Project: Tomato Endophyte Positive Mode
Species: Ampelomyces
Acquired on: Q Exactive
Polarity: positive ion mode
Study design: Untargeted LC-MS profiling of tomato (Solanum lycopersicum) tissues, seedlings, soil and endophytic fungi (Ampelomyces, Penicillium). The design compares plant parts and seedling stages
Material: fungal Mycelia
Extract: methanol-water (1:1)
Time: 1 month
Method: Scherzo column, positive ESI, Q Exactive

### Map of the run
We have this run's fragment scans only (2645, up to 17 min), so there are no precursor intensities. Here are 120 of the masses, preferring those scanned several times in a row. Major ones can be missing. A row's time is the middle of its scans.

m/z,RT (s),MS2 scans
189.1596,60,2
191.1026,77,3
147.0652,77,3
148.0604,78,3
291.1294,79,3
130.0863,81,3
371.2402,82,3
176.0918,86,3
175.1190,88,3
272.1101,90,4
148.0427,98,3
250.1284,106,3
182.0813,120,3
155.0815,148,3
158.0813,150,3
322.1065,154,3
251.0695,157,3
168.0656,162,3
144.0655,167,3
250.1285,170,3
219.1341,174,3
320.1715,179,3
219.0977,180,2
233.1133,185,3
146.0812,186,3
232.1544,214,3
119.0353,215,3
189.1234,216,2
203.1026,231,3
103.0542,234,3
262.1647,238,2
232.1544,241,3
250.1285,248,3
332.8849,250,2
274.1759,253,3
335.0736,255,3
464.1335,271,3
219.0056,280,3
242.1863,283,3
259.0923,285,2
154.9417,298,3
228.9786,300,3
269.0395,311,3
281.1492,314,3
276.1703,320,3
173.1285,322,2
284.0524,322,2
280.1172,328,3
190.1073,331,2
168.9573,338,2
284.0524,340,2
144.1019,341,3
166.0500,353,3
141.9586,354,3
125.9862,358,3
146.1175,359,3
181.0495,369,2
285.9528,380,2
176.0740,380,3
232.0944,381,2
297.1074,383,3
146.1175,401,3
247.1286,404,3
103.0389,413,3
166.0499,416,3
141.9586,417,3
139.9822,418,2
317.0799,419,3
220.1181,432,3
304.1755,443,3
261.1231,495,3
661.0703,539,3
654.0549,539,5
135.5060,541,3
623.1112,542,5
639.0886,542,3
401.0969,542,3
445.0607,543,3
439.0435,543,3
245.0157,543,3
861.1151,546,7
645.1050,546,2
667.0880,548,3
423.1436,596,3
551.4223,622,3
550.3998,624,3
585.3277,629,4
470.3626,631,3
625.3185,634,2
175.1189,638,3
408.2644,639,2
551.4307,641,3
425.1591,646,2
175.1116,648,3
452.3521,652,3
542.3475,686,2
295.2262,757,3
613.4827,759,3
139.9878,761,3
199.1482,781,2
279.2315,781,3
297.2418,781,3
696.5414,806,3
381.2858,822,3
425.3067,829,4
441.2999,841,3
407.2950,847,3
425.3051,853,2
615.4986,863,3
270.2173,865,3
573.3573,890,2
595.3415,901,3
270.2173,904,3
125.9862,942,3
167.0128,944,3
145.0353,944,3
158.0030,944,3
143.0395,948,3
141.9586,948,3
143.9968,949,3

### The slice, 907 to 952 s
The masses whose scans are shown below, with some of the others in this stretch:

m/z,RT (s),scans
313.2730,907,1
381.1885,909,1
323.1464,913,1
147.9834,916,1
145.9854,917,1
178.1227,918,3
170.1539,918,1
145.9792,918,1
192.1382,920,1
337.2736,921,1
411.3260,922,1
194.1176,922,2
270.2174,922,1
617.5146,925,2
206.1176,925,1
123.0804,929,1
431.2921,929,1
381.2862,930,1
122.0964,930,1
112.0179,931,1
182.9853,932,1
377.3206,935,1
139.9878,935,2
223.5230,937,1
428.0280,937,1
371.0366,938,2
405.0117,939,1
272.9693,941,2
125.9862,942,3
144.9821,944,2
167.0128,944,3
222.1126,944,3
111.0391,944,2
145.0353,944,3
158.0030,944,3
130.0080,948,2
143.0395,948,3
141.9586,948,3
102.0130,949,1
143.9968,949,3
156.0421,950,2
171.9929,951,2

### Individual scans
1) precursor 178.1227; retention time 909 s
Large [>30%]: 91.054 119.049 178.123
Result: The ion is C11H16NO+.
Assigned peaks:
- 91.054 C7H7+ (loss of C4H9NO)
- 119.049 C8H7O+ (loss of C3H9N)
- 178.123 C11H16NO+ (precursor)

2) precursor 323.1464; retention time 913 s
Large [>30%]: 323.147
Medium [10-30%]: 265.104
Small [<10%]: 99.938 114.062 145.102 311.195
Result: Tentative composition C15H24NaO6+.
Assigned peaks:
- 145.102 C11H13+
- 265.104 C12H18NaO5+ (loss of C3H6O)
- 323.147 C15H24NaO6+ (precursor)

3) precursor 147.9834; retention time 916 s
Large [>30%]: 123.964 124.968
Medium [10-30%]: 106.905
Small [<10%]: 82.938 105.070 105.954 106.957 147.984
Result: Likely inorganic or metal-containing ion.

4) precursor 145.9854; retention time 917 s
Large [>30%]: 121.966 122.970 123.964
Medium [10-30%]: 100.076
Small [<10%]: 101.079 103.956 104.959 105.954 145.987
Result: Likely inorganic or metal-containing ion.

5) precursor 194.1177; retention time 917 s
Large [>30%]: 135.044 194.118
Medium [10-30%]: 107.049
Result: The ion is C11H16NO2+.
Assigned peaks:
- 107.049 C7H7O+ (loss of C4H9NO)
- 135.044 C8H7O2+ (loss of C3H9N)
- 194.118 C11H16NO2+ (precursor)

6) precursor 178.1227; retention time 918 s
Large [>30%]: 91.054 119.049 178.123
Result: The ion is C11H16NO+.
Assigned peaks:
- 91.054 C7H7+ (loss of C4H9NO)
- 119.049 C8H7O+ (loss of C3H9N)
- 178.123 C11H16NO+ (precursor)
Chance of each structure for C11H16NO [M]+:
- trimethyl(phenacyl)azanium, C[N+](C)(C)CC(=O)c1ccccc1 28%
- (2-formylphenyl)methyl-trimethylazanium, C[N+](C)(C)Cc1ccccc1C=O 18%
- [(E)-2-(4-hydroxyphenyl)ethenyl]-trimethylazanium, C[N+](C)(C)C=Cc1ccc(O)cc1 13%
- trimethyl-(4-methylbenzoyl)azanium, Cc1ccc(C(=O)[N+](C)(C)C)cc1 5%
- none of these 36%

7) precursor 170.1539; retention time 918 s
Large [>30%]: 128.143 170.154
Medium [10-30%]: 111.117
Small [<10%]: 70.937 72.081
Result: C10H20NO+; most likely C10H19NO as [M+H]+. No structure assigned.
Assigned peaks:
- 111.117 C8H15+ (loss of C2H5NO)
- 128.143 C8H18N+ (loss of C2H2O)
- 170.154 C10H20NO+ (precursor)

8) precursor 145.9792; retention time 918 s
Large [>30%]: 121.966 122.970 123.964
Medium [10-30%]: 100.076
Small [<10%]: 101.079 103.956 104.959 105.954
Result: Likely inorganic or metal-containing ion.

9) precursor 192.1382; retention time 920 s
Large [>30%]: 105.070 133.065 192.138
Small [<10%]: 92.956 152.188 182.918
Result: The ion is C12H18NO+.
Assigned peaks:
- 105.070 C8H9+ (loss of C4H9NO)
- 133.065 C9H9O+ (loss of C3H9N)
- 192.138 C12H18NO+ (precursor)

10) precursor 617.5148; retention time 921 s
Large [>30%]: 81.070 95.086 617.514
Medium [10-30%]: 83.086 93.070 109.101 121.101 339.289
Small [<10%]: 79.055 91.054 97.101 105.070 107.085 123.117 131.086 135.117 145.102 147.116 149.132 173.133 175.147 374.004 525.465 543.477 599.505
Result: Tentative composition C39H69O5+.
Assigned peaks:
- 79.055 C6H7+
- 81.070 C6H9+
- 83.086 C6H11+
- 91.054 C7H7+
- 93.070 C7H9+
- 95.086 C7H11+
- 97.101 C7H13+
- 105.070 C8H9+
- 107.085 C8H11+
- 109.101 C8H13+
- 121.101 C9H13+
- 123.117 C9H15+
- 131.086 C10H11+
- 135.117 C10H15+
- 145.102 C11H13+
- 149.132 C11H17+
- 173.133 C13H17+
- 339.289 C21H39O3+
- 525.465 C36H61O2+ (loss of C3H8O3)
- 543.477 C36H63O3+ (loss of C3H6O2)
- 599.505 C39H67O4+ (loss of H2O)
- 617.514 C39H69O5+ (precursor)

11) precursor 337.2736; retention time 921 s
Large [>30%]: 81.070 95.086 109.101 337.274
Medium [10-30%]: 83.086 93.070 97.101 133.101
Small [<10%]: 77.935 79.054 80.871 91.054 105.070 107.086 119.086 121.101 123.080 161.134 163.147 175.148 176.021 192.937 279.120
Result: Tentatively the lipid MG 18:2 (C21H38O4, [M+H-H2O]+).
Assigned peaks:
- 79.054 C6H7+
- 81.070 C6H9+
- 83.086 C6H11+
- 91.054 C7H7+
- 93.070 C7H9+
- 95.086 C7H11+
- 97.101 C7H13+
- 105.070 C8H9+
- 107.086 C8H11+
- 109.101 C8H13+
- 119.086 C9H11+
- 121.101 C9H13+
- 123.080 C8H11O+
- 133.101 C10H13+
- 163.147 C12H19+ (loss of C9H18O3)
- 175.148 C13H19+ (loss of C8H18O3)
- 337.274 C21H37O3+ (precursor)

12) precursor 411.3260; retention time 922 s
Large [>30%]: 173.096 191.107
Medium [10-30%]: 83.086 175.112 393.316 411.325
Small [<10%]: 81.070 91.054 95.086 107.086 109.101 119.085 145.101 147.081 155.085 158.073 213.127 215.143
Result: The ion is C28H43O2+. Class: Steroids and steroid derivatives.
Assigned peaks:
- 81.070 C6H9+
- 83.086 C6H11+
- 145.101 C11H13+
- 173.096 C12H13O+
- 175.112 C12H15O+
- 191.107 C12H15O2+
- 215.143 C15H19O+ (loss of C13H24O)
- 393.316 C28H41O+ (loss of H2O)
- 411.325 C28H43O2+ (precursor)

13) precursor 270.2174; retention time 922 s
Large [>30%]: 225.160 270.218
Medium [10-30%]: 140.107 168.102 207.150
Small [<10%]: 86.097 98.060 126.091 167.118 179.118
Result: C14H28N3O2+; most likely C14H27N3O2 as [M+H]+. No structure assigned.
Assigned peaks:
- 98.060 C5H8NO+ (loss of C9H20N2O)
- 126.091 C7H12NO+ (loss of C7H16N2O)
- 140.107 C8H14NO+ (loss of C6H14N2O)
- 168.102 C9H14NO2+ (loss of C5H14N2)
- 207.150 C12H19N2O+
- 225.160 C12H21N2O2+ (loss of C2H7N)
- 270.218 C14H28N3O2+ (precursor)

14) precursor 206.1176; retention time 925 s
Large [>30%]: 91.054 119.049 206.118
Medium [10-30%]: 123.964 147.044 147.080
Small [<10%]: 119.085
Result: The ion is C12H16NO2+.
Assigned peaks:
- 91.054 C7H7+ (loss of C5H9NO2)
- 119.049 C8H7O+ (loss of C4H9NO)
- 119.085 C9H11+ (loss of C3H5NO2)
- 147.044 C9H7O2+ (loss of C3H9N)
- 147.080 C10H11O+ (loss of C2H5NO)
- 206.118 C12H16NO2+ (precursor)

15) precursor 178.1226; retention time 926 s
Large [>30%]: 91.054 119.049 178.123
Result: The ion is C11H16NO+.
Assigned peaks:
- 91.054 C7H7+ (loss of C4H9NO)
- 119.049 C8H7O+ (loss of C3H9N)
- 178.123 C11H16NO+ (precursor)
Chance of each structure for C11H16NO [M]+:
- trimethyl(phenacyl)azanium, C[N+](C)(C)CC(=O)c1ccccc1 28%
- (2-formylphenyl)methyl-trimethylazanium, C[N+](C)(C)Cc1ccccc1C=O 18%
- [(E)-2-(4-hydroxyphenyl)ethenyl]-trimethylazanium, C[N+](C)(C)C=Cc1ccc(O)cc1 13%
- trimethyl-(4-methylbenzoyl)azanium, Cc1ccc(C(=O)[N+](C)(C)C)cc1 5%
- none of these 36%

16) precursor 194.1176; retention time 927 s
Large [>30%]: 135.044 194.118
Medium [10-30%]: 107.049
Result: The ion is C11H16NO2+.
Assigned peaks:
- 107.049 C7H7O+ (loss of C4H9NO)
- 135.044 C8H7O2+ (loss of C3H9N)
- 194.118 C11H16NO2+ (precursor)

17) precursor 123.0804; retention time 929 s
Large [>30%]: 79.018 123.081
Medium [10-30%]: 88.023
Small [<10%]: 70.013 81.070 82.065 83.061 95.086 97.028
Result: C8H11O+; most likely C8H10O as [M+H]+. No structure assigned.
Assigned peaks:
- 79.018 C5H3O+ (loss of C3H8)
- 81.070 C6H9+ (loss of C2H2O)
- 95.086 C7H11+ (loss of CO)
- 123.081 C8H11O+ (precursor)

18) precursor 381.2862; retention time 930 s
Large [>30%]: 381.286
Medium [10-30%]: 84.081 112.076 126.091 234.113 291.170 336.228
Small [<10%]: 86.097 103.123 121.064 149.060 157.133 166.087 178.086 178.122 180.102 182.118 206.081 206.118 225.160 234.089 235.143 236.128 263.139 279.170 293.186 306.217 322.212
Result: Mass differences fit C2H7N to 336.228. By mass alone: 126.091 C7H12NO+, 112.076 C6H10NO+, 103.123 C5H15N2+, 86.097 C5H12N+, 84.081 C5H10N+. Possible markers: 86.097 (leucine or isoleucine immonium), 84.081 (lysine or pipecolate immonium). Tentative formulas, best first: C20H37N4O3+, score 0.17.

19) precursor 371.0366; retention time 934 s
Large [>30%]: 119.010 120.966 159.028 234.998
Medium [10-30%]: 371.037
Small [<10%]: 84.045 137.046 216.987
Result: Neutral formula C10H13N4O8P ([M+Na]+); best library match Inosine-5'-monophosphate, SMILES O=P(O)(O)OCC1OC(n2cnc3c(O)ncnc32)C(O)C1O. Compound class: Nucleosides, nucleotides, and analogues / Purine nucleotides.
Assigned peaks:
- 119.010 C5H4NaO2+
- 137.046 C5H5N4O+ (*n1cnc2c(O)ncnc21)
- 216.987 C5H7NaO6P+ (loss of C5H6N4O2)
- 371.037 C10H13N4NaO8P+ (precursor)

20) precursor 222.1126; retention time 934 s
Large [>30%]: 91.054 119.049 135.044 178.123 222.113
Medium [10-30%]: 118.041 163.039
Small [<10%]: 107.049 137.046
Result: The ion is C12H16NO3+.
Assigned peaks:
- 91.054 C7H7+ (loss of C5H9NO3)
- 107.049 C7H7O+ (loss of C5H9NO2)
- 118.041 C8H6O+•
- 119.049 C8H7O+ (loss of C4H9NO2)
- 135.044 C8H7O2+ (loss of C4H9NO)
- 163.039 C9H7O3+ (loss of C3H9N)
- 178.123 C11H16NO+ (loss of CO2)
- 222.113 C12H16NO3+ (precursor)

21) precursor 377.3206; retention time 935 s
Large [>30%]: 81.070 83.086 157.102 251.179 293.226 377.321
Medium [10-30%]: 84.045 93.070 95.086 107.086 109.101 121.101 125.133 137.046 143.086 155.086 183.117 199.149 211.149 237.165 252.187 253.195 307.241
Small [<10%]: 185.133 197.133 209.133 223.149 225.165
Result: The ion is C28H41+. Class: Steroids and steroid derivatives.
Assigned peaks:
- 81.070 C6H9+
- 83.086 C6H11+
- 93.070 C7H9+
- 95.086 C7H11+
- 107.086 C8H11+
- 109.101 C8H13+
- 121.101 C9H13+
- 125.133 C9H17+
- 143.086 C11H11+
- 155.086 C12H11+
- 157.102 C12H13+
- 183.117 C14H15+ (loss of C14H26)
- 185.133 C14H17+ (loss of C14H24)
- 197.133 C15H17+ (loss of C13H24)
- 199.149 C15H19+ (loss of C13H22)
- 209.133 C16H17+ (loss of C12H24)
- 211.149 C16H19+ (loss of C12H22)
- 223.149 C17H19+ (loss of C11H22)
- 225.165 C17H21+ (loss of C11H20)
- 237.165 C18H21+ (loss of C10H20)
- 251.179 C19H23+ (loss of C9H18)
- 252.187 C19H24+•
- 253.195 C19H25+ (loss of C9H16)
- 293.226 C22H29+ (loss of C6H12)
- 307.241 C23H31+ (loss of C5H10)
- 377.321 C28H41+ (precursor)
Chance of each structure:
- CC(C)C(C)C=CC(C)C1CCC2C3=CC=C4C=CCCC4(C)C3=CCC21C as [M+H]+ 10%
- 1alpha-hydroxyvitamin D2, C=C1C(=CC=C2CCCC3(C)C2CCC3C(C)C=CC(C)C(C)C)CC(O)CC1O as [M+H-2H2O]+ 3%
- none of these 87%

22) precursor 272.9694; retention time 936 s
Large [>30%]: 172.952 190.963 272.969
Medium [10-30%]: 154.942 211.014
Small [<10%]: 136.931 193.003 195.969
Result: Likely inorganic or metal-containing ion.

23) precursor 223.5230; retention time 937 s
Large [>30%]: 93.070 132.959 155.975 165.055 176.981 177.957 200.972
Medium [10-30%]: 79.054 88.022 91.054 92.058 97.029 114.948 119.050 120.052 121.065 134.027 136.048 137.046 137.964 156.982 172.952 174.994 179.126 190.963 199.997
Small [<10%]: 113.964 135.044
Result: No annotation.

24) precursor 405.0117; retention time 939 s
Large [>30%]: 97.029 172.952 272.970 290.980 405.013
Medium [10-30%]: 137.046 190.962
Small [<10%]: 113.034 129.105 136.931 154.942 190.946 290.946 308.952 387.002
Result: Likely inorganic or metal-containing ion.

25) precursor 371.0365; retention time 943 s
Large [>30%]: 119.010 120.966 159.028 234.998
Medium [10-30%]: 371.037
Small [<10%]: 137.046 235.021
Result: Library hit: Inosine-5'-monophosphate; C10H13N4O8P; [M+Na]+; Oc1ncnc2c1ncn2C1OC(COP(=O)(O)O)C(O)C1O. Belongs to Nucleosides, nucleotides, and analogues > Purine nucleotides.
Assigned peaks:
- 119.010 C5H4NaO2+
- 137.046 C5H5N4O+ (*n1cnc2c(O)ncnc21)
- 371.037 C10H13N4NaO8P+ (precursor)

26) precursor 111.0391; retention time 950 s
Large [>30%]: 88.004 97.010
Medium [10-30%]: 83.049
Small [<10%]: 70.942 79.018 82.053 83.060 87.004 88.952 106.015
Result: Not annotated.

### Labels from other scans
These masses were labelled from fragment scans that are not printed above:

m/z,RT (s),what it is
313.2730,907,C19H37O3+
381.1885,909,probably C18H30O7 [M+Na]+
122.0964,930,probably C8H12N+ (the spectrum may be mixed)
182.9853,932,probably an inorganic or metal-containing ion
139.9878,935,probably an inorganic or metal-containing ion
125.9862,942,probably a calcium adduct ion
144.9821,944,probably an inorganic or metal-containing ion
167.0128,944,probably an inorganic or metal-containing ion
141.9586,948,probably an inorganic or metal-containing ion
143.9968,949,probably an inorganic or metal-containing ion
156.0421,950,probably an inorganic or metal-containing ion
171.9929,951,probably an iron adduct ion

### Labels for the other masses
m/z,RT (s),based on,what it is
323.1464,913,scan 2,tentatively C15H24NaO6+
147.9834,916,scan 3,probably an inorganic or metal-containing ion
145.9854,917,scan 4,probably an inorganic or metal-containing ion
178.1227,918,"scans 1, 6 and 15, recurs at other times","C11H16NO+ (perhaps background, or a peak's tail)"
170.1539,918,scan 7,probably C10H19NO [M+H]+
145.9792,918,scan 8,probably an inorganic or metal-containing ion
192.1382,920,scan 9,C12H18NO+
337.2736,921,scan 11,"tentatively MG 18:2, C21H38O4 [M+H-H2O]+"
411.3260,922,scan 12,C28H43O2+
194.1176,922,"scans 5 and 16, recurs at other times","C11H16NO2+ (perhaps background, or a peak's tail)"
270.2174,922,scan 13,probably C14H27N3O2 [M+H]+
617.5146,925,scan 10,tentatively C39H69O5+
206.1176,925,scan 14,C12H16NO2+
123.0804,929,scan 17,probably C8H10O [M+H]+
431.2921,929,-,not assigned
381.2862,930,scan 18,not assigned
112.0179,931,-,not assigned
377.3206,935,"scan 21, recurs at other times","C28H41+ (perhaps background, or a peak's tail)"
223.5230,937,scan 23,not assigned
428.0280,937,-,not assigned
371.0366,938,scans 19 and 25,"putatively Inosine-5'-monophosphate, C10H13N4O8P [M+Na]+"
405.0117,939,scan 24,probably an inorganic or metal-containing ion
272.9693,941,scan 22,probably an inorganic or metal-containing ion
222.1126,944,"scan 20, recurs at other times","C12H16NO3+ (perhaps background, or a peak's tail)"
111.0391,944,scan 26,not assigned
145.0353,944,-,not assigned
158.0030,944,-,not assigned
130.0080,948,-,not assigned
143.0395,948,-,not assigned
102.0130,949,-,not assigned